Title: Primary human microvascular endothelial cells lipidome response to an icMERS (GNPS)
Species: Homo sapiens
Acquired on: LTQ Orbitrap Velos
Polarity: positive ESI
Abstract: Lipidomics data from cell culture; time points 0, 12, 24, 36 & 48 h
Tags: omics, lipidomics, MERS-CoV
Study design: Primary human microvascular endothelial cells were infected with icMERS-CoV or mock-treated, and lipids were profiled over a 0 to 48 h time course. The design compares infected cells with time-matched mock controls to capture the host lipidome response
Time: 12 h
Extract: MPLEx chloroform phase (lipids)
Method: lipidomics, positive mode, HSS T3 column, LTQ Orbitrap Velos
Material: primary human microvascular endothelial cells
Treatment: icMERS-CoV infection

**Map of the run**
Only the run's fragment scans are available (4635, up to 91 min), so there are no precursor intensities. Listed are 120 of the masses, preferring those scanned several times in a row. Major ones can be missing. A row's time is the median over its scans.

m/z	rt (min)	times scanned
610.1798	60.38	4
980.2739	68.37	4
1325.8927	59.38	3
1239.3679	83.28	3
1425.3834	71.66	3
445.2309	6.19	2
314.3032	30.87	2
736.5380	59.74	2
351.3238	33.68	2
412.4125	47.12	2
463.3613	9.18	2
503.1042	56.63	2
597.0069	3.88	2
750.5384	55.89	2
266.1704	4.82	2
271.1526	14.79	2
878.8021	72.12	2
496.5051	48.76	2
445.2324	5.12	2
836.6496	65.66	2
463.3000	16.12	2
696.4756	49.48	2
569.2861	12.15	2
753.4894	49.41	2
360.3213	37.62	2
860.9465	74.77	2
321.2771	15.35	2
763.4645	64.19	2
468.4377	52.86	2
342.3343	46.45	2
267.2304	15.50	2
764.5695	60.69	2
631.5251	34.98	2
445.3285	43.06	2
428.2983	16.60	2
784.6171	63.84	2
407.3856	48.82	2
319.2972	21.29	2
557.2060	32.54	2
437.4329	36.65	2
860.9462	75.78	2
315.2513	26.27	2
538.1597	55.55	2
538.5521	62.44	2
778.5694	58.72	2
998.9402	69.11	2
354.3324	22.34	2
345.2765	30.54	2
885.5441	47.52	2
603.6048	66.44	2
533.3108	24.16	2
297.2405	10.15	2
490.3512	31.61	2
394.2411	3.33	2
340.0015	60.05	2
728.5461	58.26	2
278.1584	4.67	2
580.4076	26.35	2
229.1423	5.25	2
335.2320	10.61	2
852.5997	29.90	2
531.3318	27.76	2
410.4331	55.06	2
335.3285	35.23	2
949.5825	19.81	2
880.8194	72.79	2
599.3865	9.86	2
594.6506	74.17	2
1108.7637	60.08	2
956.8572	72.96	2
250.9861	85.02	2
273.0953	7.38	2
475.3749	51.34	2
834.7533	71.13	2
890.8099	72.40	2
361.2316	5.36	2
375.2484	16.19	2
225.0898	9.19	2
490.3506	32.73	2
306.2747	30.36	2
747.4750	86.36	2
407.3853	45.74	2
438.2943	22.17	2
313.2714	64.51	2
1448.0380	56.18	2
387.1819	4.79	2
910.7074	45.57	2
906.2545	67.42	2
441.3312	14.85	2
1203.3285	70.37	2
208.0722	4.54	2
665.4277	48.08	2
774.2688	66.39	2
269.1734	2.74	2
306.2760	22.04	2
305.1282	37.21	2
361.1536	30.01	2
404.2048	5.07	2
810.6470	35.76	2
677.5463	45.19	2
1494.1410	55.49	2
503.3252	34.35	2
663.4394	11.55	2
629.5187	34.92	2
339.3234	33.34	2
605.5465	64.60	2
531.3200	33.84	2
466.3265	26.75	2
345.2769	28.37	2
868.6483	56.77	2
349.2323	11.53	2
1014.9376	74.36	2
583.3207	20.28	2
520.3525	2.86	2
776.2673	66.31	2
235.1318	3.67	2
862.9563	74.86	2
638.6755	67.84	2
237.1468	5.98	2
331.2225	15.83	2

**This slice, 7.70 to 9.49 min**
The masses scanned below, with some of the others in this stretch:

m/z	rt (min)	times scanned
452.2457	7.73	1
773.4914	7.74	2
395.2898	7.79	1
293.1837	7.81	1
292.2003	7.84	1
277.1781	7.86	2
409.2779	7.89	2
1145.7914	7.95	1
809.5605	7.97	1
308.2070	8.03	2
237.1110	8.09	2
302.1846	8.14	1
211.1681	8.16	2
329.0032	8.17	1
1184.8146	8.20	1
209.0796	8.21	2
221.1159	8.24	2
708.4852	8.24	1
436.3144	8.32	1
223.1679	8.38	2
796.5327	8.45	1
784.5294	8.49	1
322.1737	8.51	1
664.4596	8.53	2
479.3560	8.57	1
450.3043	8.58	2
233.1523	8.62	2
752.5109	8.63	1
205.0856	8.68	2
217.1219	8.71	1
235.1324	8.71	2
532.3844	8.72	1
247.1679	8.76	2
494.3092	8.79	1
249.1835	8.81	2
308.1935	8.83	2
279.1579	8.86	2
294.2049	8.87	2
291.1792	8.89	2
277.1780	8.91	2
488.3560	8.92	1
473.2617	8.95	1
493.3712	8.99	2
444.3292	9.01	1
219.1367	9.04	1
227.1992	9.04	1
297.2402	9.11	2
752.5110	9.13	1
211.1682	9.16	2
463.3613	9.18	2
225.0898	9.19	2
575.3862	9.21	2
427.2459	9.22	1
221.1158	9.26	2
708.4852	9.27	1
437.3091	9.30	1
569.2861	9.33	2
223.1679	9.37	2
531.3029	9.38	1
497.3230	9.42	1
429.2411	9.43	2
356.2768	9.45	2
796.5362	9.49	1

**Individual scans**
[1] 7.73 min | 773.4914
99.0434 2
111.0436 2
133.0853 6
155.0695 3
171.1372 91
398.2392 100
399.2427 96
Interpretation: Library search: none. No formula scored well. Low-mass fragments fit 171.1372 C10H19O2+, 133.0853 C6H13O3+.

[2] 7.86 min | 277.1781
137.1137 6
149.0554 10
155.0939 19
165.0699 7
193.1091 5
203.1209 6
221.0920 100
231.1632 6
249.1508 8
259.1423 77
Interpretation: Composition C17H25O3+; not identified further. A better scan would help confirm this. Some main peaks are unassigned, so the spectrum may be mixed.

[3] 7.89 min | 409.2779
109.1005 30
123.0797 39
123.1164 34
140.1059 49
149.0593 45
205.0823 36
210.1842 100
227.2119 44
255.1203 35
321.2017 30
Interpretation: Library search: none. Candidate ion formulas, none certain: C21H37N4O4+ 0.15. Low-mass fragments fit 123.1164 C9H15+, 123.0797 C8H11O+, 109.1005 C8H13+.

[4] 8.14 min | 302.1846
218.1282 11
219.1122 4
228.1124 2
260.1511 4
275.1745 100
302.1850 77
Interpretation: C17H24N3O2+; most likely C17H23N3O2 as [M+H]+. No structure assigned.
Fragment ions:
  m/z 302.1850 C17H24N3O2+ precursor
  m/z 275.1745 C16H23N2O2+ (loss of HCN)
  m/z 218.1282 C12H16N3O+ (loss of C5H8O)

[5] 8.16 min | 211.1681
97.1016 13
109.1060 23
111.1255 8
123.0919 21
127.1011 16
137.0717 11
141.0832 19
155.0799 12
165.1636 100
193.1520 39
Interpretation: Composition C13H23O2+; not identified further. Some main peaks are unassigned, so the spectrum may be mixed.

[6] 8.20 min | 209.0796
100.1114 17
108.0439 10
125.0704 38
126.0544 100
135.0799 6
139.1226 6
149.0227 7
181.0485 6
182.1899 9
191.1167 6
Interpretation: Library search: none. No formula scored well. Low-mass fragments fit 135.0799 C9H11O+.

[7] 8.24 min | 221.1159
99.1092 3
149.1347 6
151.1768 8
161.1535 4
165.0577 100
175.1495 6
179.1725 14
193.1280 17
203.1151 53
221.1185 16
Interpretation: Composition C13H17O3+; not identified further. A better scan would help confirm this. Some main peaks are unassigned, so the spectrum may be mixed.

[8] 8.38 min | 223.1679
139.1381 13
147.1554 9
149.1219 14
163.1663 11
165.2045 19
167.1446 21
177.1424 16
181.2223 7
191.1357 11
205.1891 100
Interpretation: Composition C14H23O2+; not identified further. A better scan would help confirm this.

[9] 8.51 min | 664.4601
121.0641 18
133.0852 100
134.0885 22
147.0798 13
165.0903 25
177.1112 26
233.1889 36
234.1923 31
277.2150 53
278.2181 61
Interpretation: Tentatively Oxtoxynol-10, CC(C)(C)CC(C)(C)c1ccc(OCCOCCOCCOCCOCCOCCOCCOCCOCCOCCO)cc1 or a related isomer (C34H62O11, [M+NH4]+). Class: Benzene and substituted derivatives.
Fragment ions:
  m/z 277.2150 C18H29O2+
  m/z 233.1889 C16H25O+
  m/z 177.1112 C8H17O4+
  m/z 165.0903 C10H13O2+
  m/z 147.0798 C10H11O+
  m/z 133.0852 C6H13O3+
  m/z 121.0641 C8H9O+
Chance of each structure for C34H62O11 [M+NH4]+:
  Oxtoxynol-10, CC(C)(C)CC(C)(C)c1ccc(OCCOCCOCCOCCOCCOCCOCCOCCOCCOCCO)cc1: 36%
  CCCCCCCCc1ccc(OCCOCCOCCOCCOCCOCCOCCOCCOCCOCCO)cc1: 8%
  CCCCCC(C)(C)c1ccc(OCCOCCOCCOCCOCCOCCOCCOCCOCCOCCO)cc1: 5%
  none of these: 51%

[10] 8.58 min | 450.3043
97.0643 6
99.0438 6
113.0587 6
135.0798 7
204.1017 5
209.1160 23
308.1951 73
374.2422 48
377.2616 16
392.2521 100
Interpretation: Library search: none. No formula scored well. Low-mass fragments fit 135.0798 C9H11O+, 99.0438 C5H7O2+, 97.0643 C6H9O+.

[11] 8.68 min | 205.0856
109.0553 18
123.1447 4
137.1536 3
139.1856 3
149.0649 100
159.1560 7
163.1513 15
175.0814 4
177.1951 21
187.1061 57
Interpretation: Ion formula probably C12H13O3+. A better scan would help confirm this. Some main peaks are unassigned, so the spectrum may be mixed.

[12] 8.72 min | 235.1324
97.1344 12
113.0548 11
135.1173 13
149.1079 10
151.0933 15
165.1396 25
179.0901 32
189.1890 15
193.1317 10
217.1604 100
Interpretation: Composition C14H19O3+; not identified further. A better scan would help confirm this. Some main peaks are unassigned, so the spectrum may be mixed.

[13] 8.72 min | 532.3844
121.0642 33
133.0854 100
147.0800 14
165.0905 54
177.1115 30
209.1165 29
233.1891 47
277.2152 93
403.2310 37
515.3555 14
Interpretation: Likely CC(C)(C)CC(C)(C)c1ccc(OCCOCCOCCOCCOCCOCCOCCO)cc1 (C28H50O8, [M+NH4]+). Class: Benzene and substituted derivatives.
Fragment ions:
  m/z 515.3555 C28H51O8+ (loss of NH3)
  m/z 403.2310 C20H35O8+ (piece *c1ccc(OCCOCCOCCOCCOCCOCCOCCO)cc1)
  m/z 277.2152 C18H29O2+ (piece *CCOCCOc1ccc(C(C)(C)CC(C)(C)C)cc1)
  m/z 233.1891 C16H25O+ (piece *CCOc1ccc(C(C)(C)CC(C)(C)C)cc1)
  m/z 209.1165 C12H17O3+
  m/z 165.0905 C10H13O2+
  m/z 147.0800 C10H11O+
  m/z 121.0642 C8H9O+
Chance of each structure for C28H50O8 [M+NH4]+:
  CC(C)(C)CC(C)(C)c1ccc(OCCOCCOCCOCCOCCOCCOCCO)cc1: 74%
  none of these: 26%

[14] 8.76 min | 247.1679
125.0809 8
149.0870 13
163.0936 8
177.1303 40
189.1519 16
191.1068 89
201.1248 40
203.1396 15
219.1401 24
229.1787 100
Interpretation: Composition C16H23O2+; not identified further. A better scan would help confirm this. Some main peaks are unassigned, so the spectrum may be mixed.

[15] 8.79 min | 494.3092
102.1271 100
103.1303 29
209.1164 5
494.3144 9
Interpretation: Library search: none. Candidate ion formulas, none certain: C27H44NO7+ 0.14. Low-mass fragments fit 102.1271 C6H16N+.

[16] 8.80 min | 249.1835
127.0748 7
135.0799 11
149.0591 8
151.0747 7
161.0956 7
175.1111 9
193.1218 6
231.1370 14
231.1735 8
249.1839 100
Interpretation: C16H25O2+; most likely C16H24O2 as [M+H]+. No structure assigned.
Fragment ions:
  m/z 249.1839 C16H25O2+ precursor
  m/z 231.1735 C16H23O+ (loss of H2O)
  m/z 193.1218 C12H17O2+ (loss of C4H8)
  m/z 175.1111 C12H15O+ (loss of C4H10O)
  m/z 161.0956 C11H13O+ (loss of C5H12O)
  m/z 151.0747 C9H11O2+ (loss of C7H14)
  m/z 149.0591 C9H9O2+
  m/z 135.0799 C9H11O+
  m/z 127.0748 C7H11O2+

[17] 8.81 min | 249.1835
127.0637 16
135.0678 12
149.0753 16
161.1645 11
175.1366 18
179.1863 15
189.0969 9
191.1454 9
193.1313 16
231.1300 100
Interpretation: Composition C16H25O2+; not identified further. A better scan would help confirm this. Some main peaks are unassigned, so the spectrum may be mixed.

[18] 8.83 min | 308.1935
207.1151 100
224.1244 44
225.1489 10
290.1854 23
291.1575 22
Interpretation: Composition C16H26N3O3+; not identified further. A better scan would help confirm this. Some main peaks are unassigned, so the spectrum may be mixed.

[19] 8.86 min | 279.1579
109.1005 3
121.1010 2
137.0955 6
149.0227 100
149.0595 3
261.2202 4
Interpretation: C16H23O4+; most likely C16H22O4 as [M+H]+. No structure assigned. Class: Benzene and substituted derivatives.
Fragment ions:
  m/z 149.0227 C8H5O3+
  m/z 137.0955 C9H13O+

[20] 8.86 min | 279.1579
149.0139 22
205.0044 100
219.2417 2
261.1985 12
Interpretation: Composition C16H23O4+; not identified further. A better scan would help confirm this. Some main peaks are unassigned, so the spectrum may be mixed.

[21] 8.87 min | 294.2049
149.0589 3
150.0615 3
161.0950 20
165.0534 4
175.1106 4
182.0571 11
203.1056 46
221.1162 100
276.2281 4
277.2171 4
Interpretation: C17H28NO3+; most likely C17H24O3 as [M+NH4]+. No structure assigned. Class: Benzene and substituted derivatives.
Fragment ions:
  m/z 221.1162 C13H17O3+ (loss of C4H11N)
  m/z 175.1106 C12H15O+
  m/z 161.0950 C11H13O+

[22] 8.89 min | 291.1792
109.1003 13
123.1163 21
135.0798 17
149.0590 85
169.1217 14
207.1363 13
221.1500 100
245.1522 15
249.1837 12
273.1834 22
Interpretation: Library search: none. No formula scored well. Low-mass fragments fit 169.1217 C10H17O2+, 123.1163 C9H15+, 109.1003 C8H13+.

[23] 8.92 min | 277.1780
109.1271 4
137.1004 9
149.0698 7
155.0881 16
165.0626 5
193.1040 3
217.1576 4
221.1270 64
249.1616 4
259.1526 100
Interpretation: Ion formula probably C17H25O3+. A better scan would help confirm this. Some main peaks are unassigned, so the spectrum may be mixed.

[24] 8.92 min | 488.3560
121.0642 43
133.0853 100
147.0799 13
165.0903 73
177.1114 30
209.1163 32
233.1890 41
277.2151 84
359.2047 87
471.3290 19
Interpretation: Likely CC(C)(C)CC(C)(C)c1ccc(OCCOCCOCCOCCOCCOCCO)cc1 (C26H46O7, [M+NH4]+).
Fragment ions:
  m/z 471.3290 C26H47O7+ (loss of NH3)
  m/z 359.2047 C18H31O7+ (piece *c1ccc(OCCOCCOCCOCCOCCOCCO)cc1)
  m/z 233.1890 C16H25O+ (piece *CCOc1ccc(C(C)(C)CC(C)(C)C)cc1)
  m/z 209.1163 C12H17O3+
  m/z 165.0903 C10H13O2+
  m/z 147.0799 C10H11O+
  m/z 121.0642 C8H9O+
Chance of each structure for C26H46O7 [M+NH4]+:
  CC(C)(C)CC(C)(C)c1ccc(OCCOCCOCCOCCOCCOCCO)cc1: 73%
  none of these: 27%

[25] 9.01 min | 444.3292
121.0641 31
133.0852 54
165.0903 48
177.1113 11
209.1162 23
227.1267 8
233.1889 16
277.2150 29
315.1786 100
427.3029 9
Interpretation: Likely CC(C)(C)CC(C)(C)c1ccc(OCCOCCOCCOCCOCCO)cc1 (C24H42O6, [M+NH4]+). Class: Benzene and substituted derivatives.
Fragment ions:
  m/z 427.3029 C24H43O6+ (loss of NH3)
  m/z 315.1786 C16H27O6+ (piece *c1ccc(OCCOCCOCCOCCOCCO)cc1)
  m/z 233.1889 C16H25O+ (piece *CCOc1ccc(C(C)(C)CC(C)(C)C)cc1)
  m/z 227.1267 C12H19O4+
  m/z 209.1162 C12H17O3+
  m/z 165.0903 C10H13O2+
  m/z 121.0641 C8H9O+
Chance of each structure for C24H42O6 [M+NH4]+:
  CC(C)(C)CC(C)(C)c1ccc(OCCOCCOCCOCCOCCO)cc1: 71%
  CCCCCC(C)(C)c1ccc(OCCOCCOCCOCCOCCO)cc1: 4%
  none of these: 25%

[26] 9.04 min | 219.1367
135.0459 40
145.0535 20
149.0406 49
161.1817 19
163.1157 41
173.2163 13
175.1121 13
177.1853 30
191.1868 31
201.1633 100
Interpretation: Ion formula probably C14H19O2+. A better scan would help confirm this. Some main peaks are unassigned, so the spectrum may be mixed.

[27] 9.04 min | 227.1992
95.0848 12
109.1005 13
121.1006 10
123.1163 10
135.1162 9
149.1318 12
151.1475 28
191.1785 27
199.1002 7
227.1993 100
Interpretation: Composition C14H27O2+; not identified further.
Fragment ions:
  m/z 227.1993 C14H27O2+ precursor
  m/z 191.1785 C14H23+ (loss of 2 H2O)
  m/z 151.1475 C11H19+ (loss of C3H8O2)
  m/z 149.1318 C11H17+
  m/z 123.1163 C9H15+
  m/z 121.1006 C9H13+
  m/z 109.1005 C8H13+
  m/z 95.0848 C7H11+

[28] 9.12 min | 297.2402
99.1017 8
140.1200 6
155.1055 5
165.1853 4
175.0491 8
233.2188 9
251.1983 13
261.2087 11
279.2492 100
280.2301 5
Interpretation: Ion formula probably C18H33O3+. Some main peaks are unassigned, so the spectrum may be mixed.

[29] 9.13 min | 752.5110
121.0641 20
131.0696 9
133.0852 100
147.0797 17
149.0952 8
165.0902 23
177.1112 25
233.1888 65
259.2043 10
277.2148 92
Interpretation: Tentatively CC(C)(C)CC(C)(C)c1ccc(OCCOCCOCCOCCOCCOCCOCCOCCOCCOCCOCCOCCO)cc1 or a related isomer (C38H70O13, [M+NH4]+).
Fragment ions:
  m/z 277.2148 C18H29O2+
  m/z 259.2043 C18H27O+
  m/z 233.1888 C16H25O+
  m/z 177.1112 C8H17O4+
  m/z 165.0902 C10H13O2+
  m/z 149.0952 C10H13O+
  m/z 147.0797 C10H11O+
  m/z 133.0852 C6H13O3+
  m/z 131.0696 C6H11O3+
  m/z 121.0641 C8H9O+
Chance of each structure for C38H70O13 [M+NH4]+:
  CC(C)(C)CC(C)(C)c1ccc(OCCOCCOCCOCCOCCOCCOCCOCCOCCOCCOCCOCCO)cc1: 25%
  CCCCCCCCc1ccc(OCCOCCOCCOCCOCCOCCOCCOCCOCCOCCOCCOCCO)cc1: 17%
  none of these: 58%

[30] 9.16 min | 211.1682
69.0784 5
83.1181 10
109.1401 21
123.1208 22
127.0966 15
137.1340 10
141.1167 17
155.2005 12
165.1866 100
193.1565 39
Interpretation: Composition C13H23O2+; not identified further. A better scan would help confirm this. Some main peaks are unassigned, so the spectrum may be mixed.

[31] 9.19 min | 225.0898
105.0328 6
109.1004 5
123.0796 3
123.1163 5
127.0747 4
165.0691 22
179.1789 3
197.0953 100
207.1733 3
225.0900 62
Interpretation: [M+H-H2O]+ of C15H14O3; best candidate, uncertain: methyl 2-hydroxy-2,2-diphenylacetate, COC(=O)C(O)(c1ccccc1)c1ccccc1.
Fragment ions:
  m/z 225.0900 C15H13O2+ precursor
  m/z 197.0953 C14H13O+ (loss of CO)
  m/z 165.0691 C13H9+ (loss of C2H4O2)
  m/z 105.0328 C7H5O+
Chance of each structure for C15H14O3 [M+H-H2O]+:
  methyl 2-hydroxy-2,2-diphenylacetate, COC(=O)C(O)(c1ccccc1)c1ccccc1: 66%
  none of these: 34%

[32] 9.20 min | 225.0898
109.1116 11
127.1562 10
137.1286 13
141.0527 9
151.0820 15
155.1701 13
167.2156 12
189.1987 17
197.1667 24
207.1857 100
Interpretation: Composition C15H13O2+; not identified further. A better scan would help confirm this. Some main peaks are unassigned, so the spectrum may be mixed.

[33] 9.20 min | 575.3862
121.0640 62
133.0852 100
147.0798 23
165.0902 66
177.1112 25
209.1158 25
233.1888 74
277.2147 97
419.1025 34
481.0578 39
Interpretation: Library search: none. Candidate ion formulas, none certain: C29H55N2O9+ 0.35. Low-mass fragments fit 133.0852 C6H13O3+, 121.0640 C8H9O+. Commonly read as 133.0852 (polyethylene glycol unit), though other structures fit.

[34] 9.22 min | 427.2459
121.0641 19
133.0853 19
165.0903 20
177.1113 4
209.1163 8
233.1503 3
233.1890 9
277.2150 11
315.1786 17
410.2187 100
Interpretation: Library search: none. No formula scored well. Low-mass fragments fit 133.0853 C6H13O3+, 121.0641 C8H9O+. Commonly read as 133.0853 (polyethylene glycol unit), though other structures fit.

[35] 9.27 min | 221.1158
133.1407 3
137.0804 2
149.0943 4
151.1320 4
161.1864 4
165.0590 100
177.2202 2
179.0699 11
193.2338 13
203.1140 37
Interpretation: Composition C13H17O3+; not identified further. A better scan would help confirm this. Some main peaks are unassigned, so the spectrum may be mixed.

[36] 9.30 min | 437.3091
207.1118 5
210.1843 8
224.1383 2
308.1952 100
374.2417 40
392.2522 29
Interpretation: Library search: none. Candidate ion formulas, none certain: C23H41N4O4+ 0.71. If right, neutral C23H40N4O4, [M+H]+. If C23H41N4O4+: peaks explained: 392.2522 C21H34N3O4+, 374.2417 C21H32N3O3+, 308.1952 C16H26N3O3+, 210.1843 C13H24NO+, 207.1118 C11H15N2O2+. Neutral losses: C2H7N to 392.2522.

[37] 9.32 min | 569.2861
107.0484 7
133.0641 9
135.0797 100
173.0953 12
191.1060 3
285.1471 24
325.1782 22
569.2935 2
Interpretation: Tentatively CC(C)(c1ccc(O)cc1)c1ccc(OCC(O)COc2ccc(C(C)(C)c3ccc(OCC4CO4)cc3)cc2)cc1 or a related isomer (C36H40O6, [M+H]+). Class: Benzene and substituted derivatives.
Fragment ions:
  m/z 569.2935 C36H41O6+ precursor
  m/z 325.1782 C21H25O3+
  m/z 285.1471 C18H21O3+
  m/z 173.0953 C12H13O+
  m/z 135.0797 C9H11O+
  m/z 133.0641 C9H9O+
  m/z 107.0484 C7H7O+

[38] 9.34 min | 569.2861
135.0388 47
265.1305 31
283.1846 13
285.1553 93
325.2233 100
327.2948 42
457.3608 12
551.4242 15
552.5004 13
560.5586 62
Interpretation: Ion formula probably C36H41O6+. A better scan would help confirm this. Some main peaks are unassigned, so the spectrum may be mixed.

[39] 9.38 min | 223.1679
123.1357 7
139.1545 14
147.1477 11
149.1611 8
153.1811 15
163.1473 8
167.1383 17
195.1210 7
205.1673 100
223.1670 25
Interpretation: Composition C14H23O2+; not identified further. A better scan would help confirm this.

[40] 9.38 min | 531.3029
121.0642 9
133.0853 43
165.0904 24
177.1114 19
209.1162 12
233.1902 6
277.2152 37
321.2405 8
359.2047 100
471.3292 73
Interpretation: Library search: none. No formula scored well. Low-mass fragments fit 133.0853 C6H13O3+, 121.0642 C8H9O+. Commonly read as 133.0853 (polyethylene glycol unit), though other structures fit.

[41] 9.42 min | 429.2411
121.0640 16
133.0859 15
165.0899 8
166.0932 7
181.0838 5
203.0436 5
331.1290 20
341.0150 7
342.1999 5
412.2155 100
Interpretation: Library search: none. No formula scored well. Neutral losses: NH3 to 412.2155. Low-mass fragments fit 133.0859 C6H13O3+, 121.0640 C8H9O+. Commonly read as 133.0859 (polyethylene glycol unit), though other structures fit.

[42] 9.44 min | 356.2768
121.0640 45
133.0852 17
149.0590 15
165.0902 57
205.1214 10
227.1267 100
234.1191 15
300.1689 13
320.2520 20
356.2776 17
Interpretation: C20H38NO4+; most likely C20H34O4 as [M+NH4]+. No structure assigned.
Fragment ions:
  m/z 356.2776 C20H38NO4+ precursor
  m/z 227.1267 C12H19O4+
  m/z 165.0902 C10H13O2+
  m/z 149.0590 C9H9O2+
  m/z 121.0640 C8H9O+
Chance of each structure for C20H34O4 [M+NH4]+:
  CC(C)(C)CC(C)(C)c1ccc(OCCOCCOCCO)cc1: 32%
  2-[2-(2-octoxyethoxy)ethoxy]ethoxybenzene, CCCCCCCCOCCOCCOCCOc1ccccc1: 5%
  none of these: 63%

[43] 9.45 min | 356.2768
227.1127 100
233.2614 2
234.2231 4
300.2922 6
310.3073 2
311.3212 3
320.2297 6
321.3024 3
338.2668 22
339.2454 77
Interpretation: Ion formula probably C20H38NO4+. A better scan would help confirm this.

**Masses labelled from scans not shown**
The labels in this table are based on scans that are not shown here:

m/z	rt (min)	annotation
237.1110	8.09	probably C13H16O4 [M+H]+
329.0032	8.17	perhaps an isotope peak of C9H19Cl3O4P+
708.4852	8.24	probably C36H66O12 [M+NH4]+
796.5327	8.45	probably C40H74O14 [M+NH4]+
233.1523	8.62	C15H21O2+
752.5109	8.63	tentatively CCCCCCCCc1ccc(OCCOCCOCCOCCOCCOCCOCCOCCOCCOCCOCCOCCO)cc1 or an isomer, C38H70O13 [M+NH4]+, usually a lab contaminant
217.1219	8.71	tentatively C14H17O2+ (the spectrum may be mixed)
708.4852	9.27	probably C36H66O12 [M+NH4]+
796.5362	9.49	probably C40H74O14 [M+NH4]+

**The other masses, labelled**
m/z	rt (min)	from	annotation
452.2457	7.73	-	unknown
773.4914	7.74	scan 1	unknown
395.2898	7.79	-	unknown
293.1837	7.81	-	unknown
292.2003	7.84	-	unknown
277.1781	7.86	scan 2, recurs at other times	probably C17H25O3+ (the spectrum may be mixed) (perhaps background, or a peak's tail)
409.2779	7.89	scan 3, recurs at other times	unknown (perhaps background, or a peak's tail)
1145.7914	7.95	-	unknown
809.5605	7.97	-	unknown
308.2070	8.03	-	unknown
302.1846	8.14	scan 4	probably C17H23N3O2 [M+H]+
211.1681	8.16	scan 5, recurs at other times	probably C13H23O2+ (the spectrum may be mixed) (perhaps background, or a peak's tail)
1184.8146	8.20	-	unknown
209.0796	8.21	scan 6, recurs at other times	unknown (perhaps background, or a peak's tail)
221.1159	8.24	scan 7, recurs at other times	probably C13H17O3+ (the spectrum may be mixed) (perhaps background, or a peak's tail)
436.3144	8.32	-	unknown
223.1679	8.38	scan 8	probably C14H23O2+
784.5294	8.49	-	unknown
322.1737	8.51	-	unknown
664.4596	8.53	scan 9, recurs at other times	tentatively Oxtoxynol-10 or an isomer, C34H62O11 [M+NH4]+, usually a lab contaminant (perhaps background, or a peak's tail)
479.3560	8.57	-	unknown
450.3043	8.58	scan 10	unknown
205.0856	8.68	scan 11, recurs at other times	tentatively C12H13O3+ (the spectrum may be mixed) (perhaps background, or a peak's tail)
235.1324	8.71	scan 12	probably C14H19O3+ (the spectrum may be mixed)
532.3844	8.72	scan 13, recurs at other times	likely CC(C)(C)CC(C)(C)c1ccc(OCCOCCOCCOCCOCCOCCOCCO)cc1, C28H50O8 [M+NH4]+, usually a lab contaminant (perhaps background, or a peak's tail)
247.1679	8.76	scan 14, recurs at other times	probably C16H23O2+ (the spectrum may be mixed) (perhaps background, or a peak's tail)
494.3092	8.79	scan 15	unknown
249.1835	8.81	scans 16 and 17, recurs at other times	probably C16H24O2 [M+H]+ (perhaps background, or a peak's tail)
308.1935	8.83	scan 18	probably C16H26N3O3+ (the spectrum may be mixed)
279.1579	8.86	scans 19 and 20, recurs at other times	probably C16H22O4 [M+H]+ (perhaps background, or a peak's tail)
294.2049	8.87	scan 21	probably C17H24O3 [M+NH4]+
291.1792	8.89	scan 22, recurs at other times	unknown (perhaps background, or a peak's tail)
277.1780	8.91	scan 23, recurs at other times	tentatively C17H25O3+ (the spectrum may be mixed) (perhaps background, or a peak's tail)
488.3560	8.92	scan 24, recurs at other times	likely CC(C)(C)CC(C)(C)c1ccc(OCCOCCOCCOCCOCCOCCO)cc1, C26H46O7 [M+NH4]+, usually a lab contaminant (perhaps background, or a peak's tail)
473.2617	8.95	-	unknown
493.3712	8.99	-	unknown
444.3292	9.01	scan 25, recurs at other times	likely CC(C)(C)CC(C)(C)c1ccc(OCCOCCOCCOCCOCCO)cc1, C24H42O6 [M+NH4]+, usually a lab contaminant (perhaps background, or a peak's tail)
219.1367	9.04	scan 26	tentatively C14H19O2+ (the spectrum may be mixed)
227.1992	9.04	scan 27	C14H27O2+
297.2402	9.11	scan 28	tentatively C18H33O3+ (the spectrum may be mixed)
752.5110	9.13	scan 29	tentatively CC(C)(C)CC(C)(C)c1ccc(OCCOCCOCCOCCOCCOCCOCCOCCOCCOCCOCCOCCO)cc1 or an isomer, C38H70O13 [M+NH4]+, usually a lab contaminant
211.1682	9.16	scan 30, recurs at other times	probably C13H23O2+ (the spectrum may be mixed) (perhaps background, or a peak's tail)
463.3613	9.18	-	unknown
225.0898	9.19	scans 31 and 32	tentatively methyl 2-hydroxy-2,2-diphenylacetate, C15H14O3 [M+H-H2O]+
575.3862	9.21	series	likely an ethoxylated polymer, one of a series 44.026 Da apart in neutral mass
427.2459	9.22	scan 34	unknown
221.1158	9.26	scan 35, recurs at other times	probably C13H17O3+ (the spectrum may be mixed) (perhaps background, or a peak's tail)
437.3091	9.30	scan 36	unknown
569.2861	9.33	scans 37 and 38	tentatively CC(C)(c1ccc(O)cc1)c1ccc(OCC(O)COc2ccc(C(C)(C)c3ccc(OCC4CO4)cc3)cc2)cc1 or an isomer, C36H40O6 [M+H]+, usually a lab contaminant
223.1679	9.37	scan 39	probably C14H23O2+
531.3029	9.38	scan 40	unknown
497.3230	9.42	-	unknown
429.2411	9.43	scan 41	unknown
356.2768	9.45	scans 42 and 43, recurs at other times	probably C20H34O4 [M+NH4]+ (perhaps background, or a peak's tail)